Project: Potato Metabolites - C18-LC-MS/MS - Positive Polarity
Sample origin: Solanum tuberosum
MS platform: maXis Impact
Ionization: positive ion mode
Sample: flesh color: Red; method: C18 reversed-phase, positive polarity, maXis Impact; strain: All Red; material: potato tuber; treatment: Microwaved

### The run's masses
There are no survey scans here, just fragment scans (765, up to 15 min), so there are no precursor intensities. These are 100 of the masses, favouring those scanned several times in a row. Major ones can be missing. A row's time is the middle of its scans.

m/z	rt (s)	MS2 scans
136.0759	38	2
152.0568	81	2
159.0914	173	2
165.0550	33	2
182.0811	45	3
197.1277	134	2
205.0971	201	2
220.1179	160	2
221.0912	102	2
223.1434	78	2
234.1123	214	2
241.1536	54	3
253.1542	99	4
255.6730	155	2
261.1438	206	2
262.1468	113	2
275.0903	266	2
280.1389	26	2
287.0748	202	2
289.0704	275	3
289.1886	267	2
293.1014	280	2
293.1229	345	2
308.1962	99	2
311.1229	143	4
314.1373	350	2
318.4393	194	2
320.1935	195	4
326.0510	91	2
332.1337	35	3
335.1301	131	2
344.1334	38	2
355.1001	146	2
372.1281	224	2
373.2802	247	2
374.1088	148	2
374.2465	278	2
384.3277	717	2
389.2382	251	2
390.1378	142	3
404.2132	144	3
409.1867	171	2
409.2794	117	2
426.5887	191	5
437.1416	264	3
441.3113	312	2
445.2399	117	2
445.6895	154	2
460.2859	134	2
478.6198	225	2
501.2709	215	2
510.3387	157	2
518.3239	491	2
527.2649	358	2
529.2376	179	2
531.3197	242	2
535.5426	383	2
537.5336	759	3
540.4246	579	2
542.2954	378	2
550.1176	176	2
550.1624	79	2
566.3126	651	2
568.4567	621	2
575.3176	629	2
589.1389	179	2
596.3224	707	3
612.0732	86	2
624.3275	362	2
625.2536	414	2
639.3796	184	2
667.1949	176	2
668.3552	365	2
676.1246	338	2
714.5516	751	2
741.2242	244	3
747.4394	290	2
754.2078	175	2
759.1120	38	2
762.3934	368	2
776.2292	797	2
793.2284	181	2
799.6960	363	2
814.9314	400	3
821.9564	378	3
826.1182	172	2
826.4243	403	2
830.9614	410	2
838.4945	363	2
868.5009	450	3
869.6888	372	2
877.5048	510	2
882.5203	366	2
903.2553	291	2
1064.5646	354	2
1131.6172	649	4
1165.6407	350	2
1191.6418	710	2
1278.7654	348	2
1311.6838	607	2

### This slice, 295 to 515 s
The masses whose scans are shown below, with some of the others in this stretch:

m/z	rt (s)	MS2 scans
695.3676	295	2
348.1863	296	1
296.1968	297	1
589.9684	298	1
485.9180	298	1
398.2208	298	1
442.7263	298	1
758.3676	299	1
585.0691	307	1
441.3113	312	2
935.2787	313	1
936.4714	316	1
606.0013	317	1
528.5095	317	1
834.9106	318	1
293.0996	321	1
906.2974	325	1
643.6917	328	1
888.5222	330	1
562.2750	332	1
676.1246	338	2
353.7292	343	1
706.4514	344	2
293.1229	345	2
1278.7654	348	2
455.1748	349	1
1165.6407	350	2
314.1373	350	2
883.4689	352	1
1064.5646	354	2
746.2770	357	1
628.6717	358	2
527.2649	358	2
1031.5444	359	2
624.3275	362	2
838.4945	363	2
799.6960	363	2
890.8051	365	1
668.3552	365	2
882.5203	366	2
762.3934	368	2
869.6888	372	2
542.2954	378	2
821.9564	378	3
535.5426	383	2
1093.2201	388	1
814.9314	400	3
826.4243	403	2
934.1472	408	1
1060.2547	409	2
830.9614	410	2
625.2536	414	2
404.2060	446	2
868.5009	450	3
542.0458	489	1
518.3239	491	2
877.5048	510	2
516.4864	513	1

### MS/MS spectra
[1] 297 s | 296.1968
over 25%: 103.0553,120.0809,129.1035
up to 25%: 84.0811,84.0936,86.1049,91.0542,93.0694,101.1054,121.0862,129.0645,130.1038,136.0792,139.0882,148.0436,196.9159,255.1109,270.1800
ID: Tentative composition C15H26N3O3+. A better scan would help confirm this.
Chance of each structure for C15H22N2O3 [M+NH4]+:
  H-Phe-Leu-OH, CC(C)CC(NC(=O)C(N)Cc1ccccc1)C(=O)O: 10%
  Phenylalanylisoleucine, CCC(C)C(NC(=O)C(N)Cc1ccccc1)C(=O)O: 10%
  H-Leu-Phe-OH, CC(C)CC(N)C(=O)NC(Cc1ccccc1)C(=O)O: 3%
  none of these: 77%
Peak formulas, by exact mass:
  270.1800 = C13H24N3O3+ (loss of C2H2)
  139.0882 = C7H11N2O+
  129.0645 = C5H9N2O2+
  103.0553 = C8H7+
  101.1054 = C5H13N2+
  93.0694 = C7H9+
  91.0542 = C7H7+
  84.0811 = C5H10N+

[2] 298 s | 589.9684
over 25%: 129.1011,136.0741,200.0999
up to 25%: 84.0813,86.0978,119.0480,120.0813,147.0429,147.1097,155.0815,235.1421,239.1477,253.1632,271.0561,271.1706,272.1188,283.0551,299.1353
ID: By mass alone: 86.0978 C5H12N+, 84.0813 C5H10N+. No formula scored well. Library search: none.

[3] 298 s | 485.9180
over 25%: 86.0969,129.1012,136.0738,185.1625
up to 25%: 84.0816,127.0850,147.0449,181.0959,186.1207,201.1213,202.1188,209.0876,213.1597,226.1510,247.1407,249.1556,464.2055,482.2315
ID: By mass alone: 86.0969 C5H12N+, 84.0816 C5H10N+. No formula scored well. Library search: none.

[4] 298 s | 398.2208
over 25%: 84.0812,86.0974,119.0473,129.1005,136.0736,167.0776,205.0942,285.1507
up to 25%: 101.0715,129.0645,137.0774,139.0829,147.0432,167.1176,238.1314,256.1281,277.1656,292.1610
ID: By mass alone: 101.0715 C4H9N2O+, 86.0974 C5H12N+, 84.0812 C5H10N+. No formula scored well. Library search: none.

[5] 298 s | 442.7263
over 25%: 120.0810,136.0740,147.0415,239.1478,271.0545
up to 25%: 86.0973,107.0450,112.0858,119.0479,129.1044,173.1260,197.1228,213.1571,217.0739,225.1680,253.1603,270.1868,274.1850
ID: By mass alone: 86.0973 C5H12N+. No formula scored well. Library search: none.

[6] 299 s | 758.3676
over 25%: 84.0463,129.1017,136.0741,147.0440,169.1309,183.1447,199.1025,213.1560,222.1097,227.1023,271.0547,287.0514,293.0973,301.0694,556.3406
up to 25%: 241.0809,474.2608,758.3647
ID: No formula scored well. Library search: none.

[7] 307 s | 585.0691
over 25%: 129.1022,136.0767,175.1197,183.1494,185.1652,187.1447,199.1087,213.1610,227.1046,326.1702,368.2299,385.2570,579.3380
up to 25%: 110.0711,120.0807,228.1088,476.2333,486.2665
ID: No formula scored well. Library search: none.

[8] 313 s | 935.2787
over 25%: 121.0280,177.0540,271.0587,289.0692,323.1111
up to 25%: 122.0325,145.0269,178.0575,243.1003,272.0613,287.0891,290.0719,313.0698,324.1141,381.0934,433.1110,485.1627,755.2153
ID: Ion C43H51O23+, likely [M+H]+ of C43H50O23; structure open.
Chance of each structure for C43H50O23 [M+H]+:
  COc1cc(C=CC(=O)OC2C(C)OC(OCC3OC(OC4=C(c5ccc(O)c(O)c5)OC5=CC(O)C=C(OC6OC(CO)C(O)C(O)C6O)C5=C4)C(O)C(O)C3O)C(O)C2O)ccc1O (in silico): 16%
  none of these: 84%
Peak formulas, by exact mass:
  755.2153 = C37H39O17+
  323.1111 = C16H19O7+
  313.0698 = C17H13O6+
  289.0692 = C15H13O6+
  287.0891 = C16H15O5+
  271.0587 = C15H11O5+
  243.1003 = C15H15O3+
  177.0540 = C10H9O3+
  145.0269 = C9H5O2+
  121.0280 = C7H5O2+

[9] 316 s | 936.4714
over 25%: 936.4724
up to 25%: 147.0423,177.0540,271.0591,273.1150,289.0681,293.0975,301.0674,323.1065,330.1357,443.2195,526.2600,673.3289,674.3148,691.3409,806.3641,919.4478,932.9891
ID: Precursor loses NH3 to 919.4478. No formula scored well. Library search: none.

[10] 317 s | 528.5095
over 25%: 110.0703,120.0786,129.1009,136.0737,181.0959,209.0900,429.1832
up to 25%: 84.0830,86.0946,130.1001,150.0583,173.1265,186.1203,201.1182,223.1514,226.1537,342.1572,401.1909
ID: By mass alone: 86.0946 C5H12N+. No formula scored well. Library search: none.

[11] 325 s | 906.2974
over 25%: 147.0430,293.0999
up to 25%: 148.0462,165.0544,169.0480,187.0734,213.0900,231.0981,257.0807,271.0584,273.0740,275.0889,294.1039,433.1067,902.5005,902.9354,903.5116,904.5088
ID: Ion C42H52NO21+, likely [M+NH4]+ of C42H48O21; structure open.
Chance of each structure for C42H48O21 [M+NH4]+:
  CC1OC(OCC2OC(OC3=Cc4c(cc(O)cc4OC4OC(CO)C(O)C(O)C4O)OC3c3ccc(O)cc3)C(O)C(O)C2O)C(O)C(O)C1OC(=O)C=Cc1ccc(O)cc1: 10%
  none of these: 90%
Peak formulas, by exact mass:
  433.1067 = C28H17O5+
  293.0999 = C15H17O6+
  275.0889 = C15H15O5+
  273.0740 = C15H13O5+
  271.0584 = C15H11O5+
  257.0807 = C15H13O4+
  213.0900 = C14H13O2+
  169.0480 = C8H9O4+
  147.0430 = C9H7O2+

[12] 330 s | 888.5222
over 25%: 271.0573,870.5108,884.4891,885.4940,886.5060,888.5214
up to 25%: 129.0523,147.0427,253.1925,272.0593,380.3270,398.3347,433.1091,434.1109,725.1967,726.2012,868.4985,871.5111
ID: Precursor loses H2O to 870.5108. No formula scored well. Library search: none.

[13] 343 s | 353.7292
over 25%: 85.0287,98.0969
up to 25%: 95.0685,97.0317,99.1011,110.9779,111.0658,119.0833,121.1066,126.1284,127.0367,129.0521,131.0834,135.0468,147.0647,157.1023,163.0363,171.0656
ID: By mass alone: 126.1284 C8H16N+, 98.0969 C6H12N+. No formula scored well. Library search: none.

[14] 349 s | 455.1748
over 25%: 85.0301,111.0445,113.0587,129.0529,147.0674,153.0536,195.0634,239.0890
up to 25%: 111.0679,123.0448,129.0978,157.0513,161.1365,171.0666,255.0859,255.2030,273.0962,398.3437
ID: Tentative composition C18H31O13+.
Peak formulas, by exact mass:
  273.0962 = C12H17O7+
  239.0890 = C12H15O5+
  195.0634 = C10H11O4+
  171.0666 = C8H11O4+
  157.0513 = C7H9O4+
  153.0536 = C8H9O3+
  129.0529 = C6H9O3+
  123.0448 = C7H7O2+
  113.0587 = C6H9O2+
  111.0445 = C6H7O2+
  85.0301 = C4H5O2+

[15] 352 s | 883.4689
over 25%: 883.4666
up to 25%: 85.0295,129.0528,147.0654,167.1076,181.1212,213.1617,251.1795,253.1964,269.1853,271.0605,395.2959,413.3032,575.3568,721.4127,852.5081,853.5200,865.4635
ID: Precursor loses H2O to 865.4635, C6H10O5 to 721.4127. By mass alone: 85.0295 C4H5O2+. No formula scored well. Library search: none.

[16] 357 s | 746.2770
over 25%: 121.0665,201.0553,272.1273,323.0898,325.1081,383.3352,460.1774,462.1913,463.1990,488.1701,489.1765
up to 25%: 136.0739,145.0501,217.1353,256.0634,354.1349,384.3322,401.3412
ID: Tentative composition C39H44N3O10S+.
Peak formulas, by exact mass:
  145.0501 = C6H9O4+
  136.0739 = C8H10NO+

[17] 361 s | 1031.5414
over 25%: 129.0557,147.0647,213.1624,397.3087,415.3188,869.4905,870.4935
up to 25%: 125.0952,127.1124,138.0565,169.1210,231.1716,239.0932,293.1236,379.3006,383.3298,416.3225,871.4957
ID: Ion C51H83O21+, likely [M+H-H2O]+ of C51H84O22; structure open. A better scan would help confirm this.
Chance of each structure:
  CC1=C(CCC(C)COC2OC(CO)C(O)C(O)C2O)OC2CC3C4CC=C5CC(OC6OC(CO)C(O)C(OC7OC(C)C(O)C(O)C7O)C6OC6OC(C)C(O)C(O)C6O)CCC5(C)C4CCC3(C)C12 as [M+H]+: 7%
  Pseudoprotodioscin, CC1=C(CCC(C)COC2OC(CO)C(O)C(O)C2O)OC2CC3C4CC=C5CC(OC6OC(CO)C(OC7OC(C)C(O)C(O)C7O)C(O)C6OC6OC(C)C(O)C(O)C6O)CCC5(C)C4CCC3(C)C12 as [M+H]+: 4%
  CC(CCC1(O)OC2CC3C4CC=C5CC(OC6OC(CO)C(OC7OC(C)C(O)C(O)C7OC7OC(C)C(O)C(O)C7O)C(O)C6O)CCC5(C)C4CCC3(C)C2C1C)COC1OC(CO)C(O)C(O)C1O as [M+H-H2O]+: 4%
  Protodioscin, CC(CCC1(O)OC2CC3C4CC=C5CC(OC6OC(CO)C(OC7OC(C)C(O)C(O)C7O)C(O)C6OC6OC(C)C(O)C(O)C6O)CCC5(C)C4CCC3(C)C2C1C)COC1OC(CO)C(O)C(O)C1O as [M+H-H2O]+: 3%
  none of these: 82%
Peak formulas, by exact mass:
  869.4905 = C45H73O16+
  415.3188 = C27H43O3+
  397.3087 = C27H41O2+
  383.3298 = C27H43O+
  379.3006 = C27H39O+
  293.1236 = C12H21O8+
  239.0932 = C12H15O5+
  231.1716 = C16H23O+
  213.1624 = C16H21+
  169.1210 = C10H17O2+
  147.0647 = C6H11O4+
  129.0557 = C6H9O3+
  127.1124 = C8H15O+
  125.0952 = C8H13O+

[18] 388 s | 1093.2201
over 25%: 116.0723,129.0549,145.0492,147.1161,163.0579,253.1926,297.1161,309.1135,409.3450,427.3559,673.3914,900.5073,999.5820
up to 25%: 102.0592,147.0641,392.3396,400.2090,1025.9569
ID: By mass alone: 116.0723 C5H10NO2+. No formula scored well. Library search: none.

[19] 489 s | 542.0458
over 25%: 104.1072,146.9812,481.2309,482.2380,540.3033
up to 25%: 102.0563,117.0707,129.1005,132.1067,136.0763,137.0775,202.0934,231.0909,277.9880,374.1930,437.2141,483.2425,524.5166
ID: By mass alone: 104.1072 C5H14NO+, 102.0563 C4H8NO2+. No formula scored well. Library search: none.

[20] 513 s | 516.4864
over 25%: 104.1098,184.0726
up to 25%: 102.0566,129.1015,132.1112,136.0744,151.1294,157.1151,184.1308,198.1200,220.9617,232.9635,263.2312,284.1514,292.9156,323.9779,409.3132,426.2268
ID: By mass alone: 132.1112 C5H14N3O+, 102.0566 C4H8NO2+. No formula scored well. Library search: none.

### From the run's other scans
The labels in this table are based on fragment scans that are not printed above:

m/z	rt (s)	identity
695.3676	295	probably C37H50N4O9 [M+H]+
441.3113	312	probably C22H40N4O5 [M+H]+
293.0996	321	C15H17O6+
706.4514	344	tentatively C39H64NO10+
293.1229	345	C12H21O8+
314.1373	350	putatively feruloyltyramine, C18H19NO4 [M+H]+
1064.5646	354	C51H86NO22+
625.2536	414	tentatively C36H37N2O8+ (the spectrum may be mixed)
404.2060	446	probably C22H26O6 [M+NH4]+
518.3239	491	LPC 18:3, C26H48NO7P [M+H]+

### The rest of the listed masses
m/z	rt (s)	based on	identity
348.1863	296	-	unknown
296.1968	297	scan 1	tentatively C15H26N3O3+
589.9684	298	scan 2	unknown
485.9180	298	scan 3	unknown
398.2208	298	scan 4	unknown
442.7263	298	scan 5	unknown
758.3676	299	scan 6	unknown
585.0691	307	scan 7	unknown
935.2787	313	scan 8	probably C43H50O23 [M+H]+
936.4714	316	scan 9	unknown
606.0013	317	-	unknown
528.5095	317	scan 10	unknown
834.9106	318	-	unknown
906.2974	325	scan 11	probably C42H48O21 [M+NH4]+
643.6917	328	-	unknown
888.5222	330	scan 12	unknown
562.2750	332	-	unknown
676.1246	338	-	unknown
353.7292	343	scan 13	unknown
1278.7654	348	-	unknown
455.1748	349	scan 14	tentatively C18H31O13+
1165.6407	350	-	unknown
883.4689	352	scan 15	unknown
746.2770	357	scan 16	tentatively C39H44N3O10S+
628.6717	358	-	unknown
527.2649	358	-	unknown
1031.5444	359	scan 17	probably C51H84O22 [M+H-H2O]+
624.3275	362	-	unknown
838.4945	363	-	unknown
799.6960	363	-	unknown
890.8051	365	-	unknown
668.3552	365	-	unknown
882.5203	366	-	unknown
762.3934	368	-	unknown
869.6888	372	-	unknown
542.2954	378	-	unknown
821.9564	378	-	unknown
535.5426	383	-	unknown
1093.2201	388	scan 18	unknown
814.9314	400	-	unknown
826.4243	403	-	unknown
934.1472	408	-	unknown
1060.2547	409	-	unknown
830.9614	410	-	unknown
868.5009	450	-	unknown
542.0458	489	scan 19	unknown
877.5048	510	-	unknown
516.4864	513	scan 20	unknown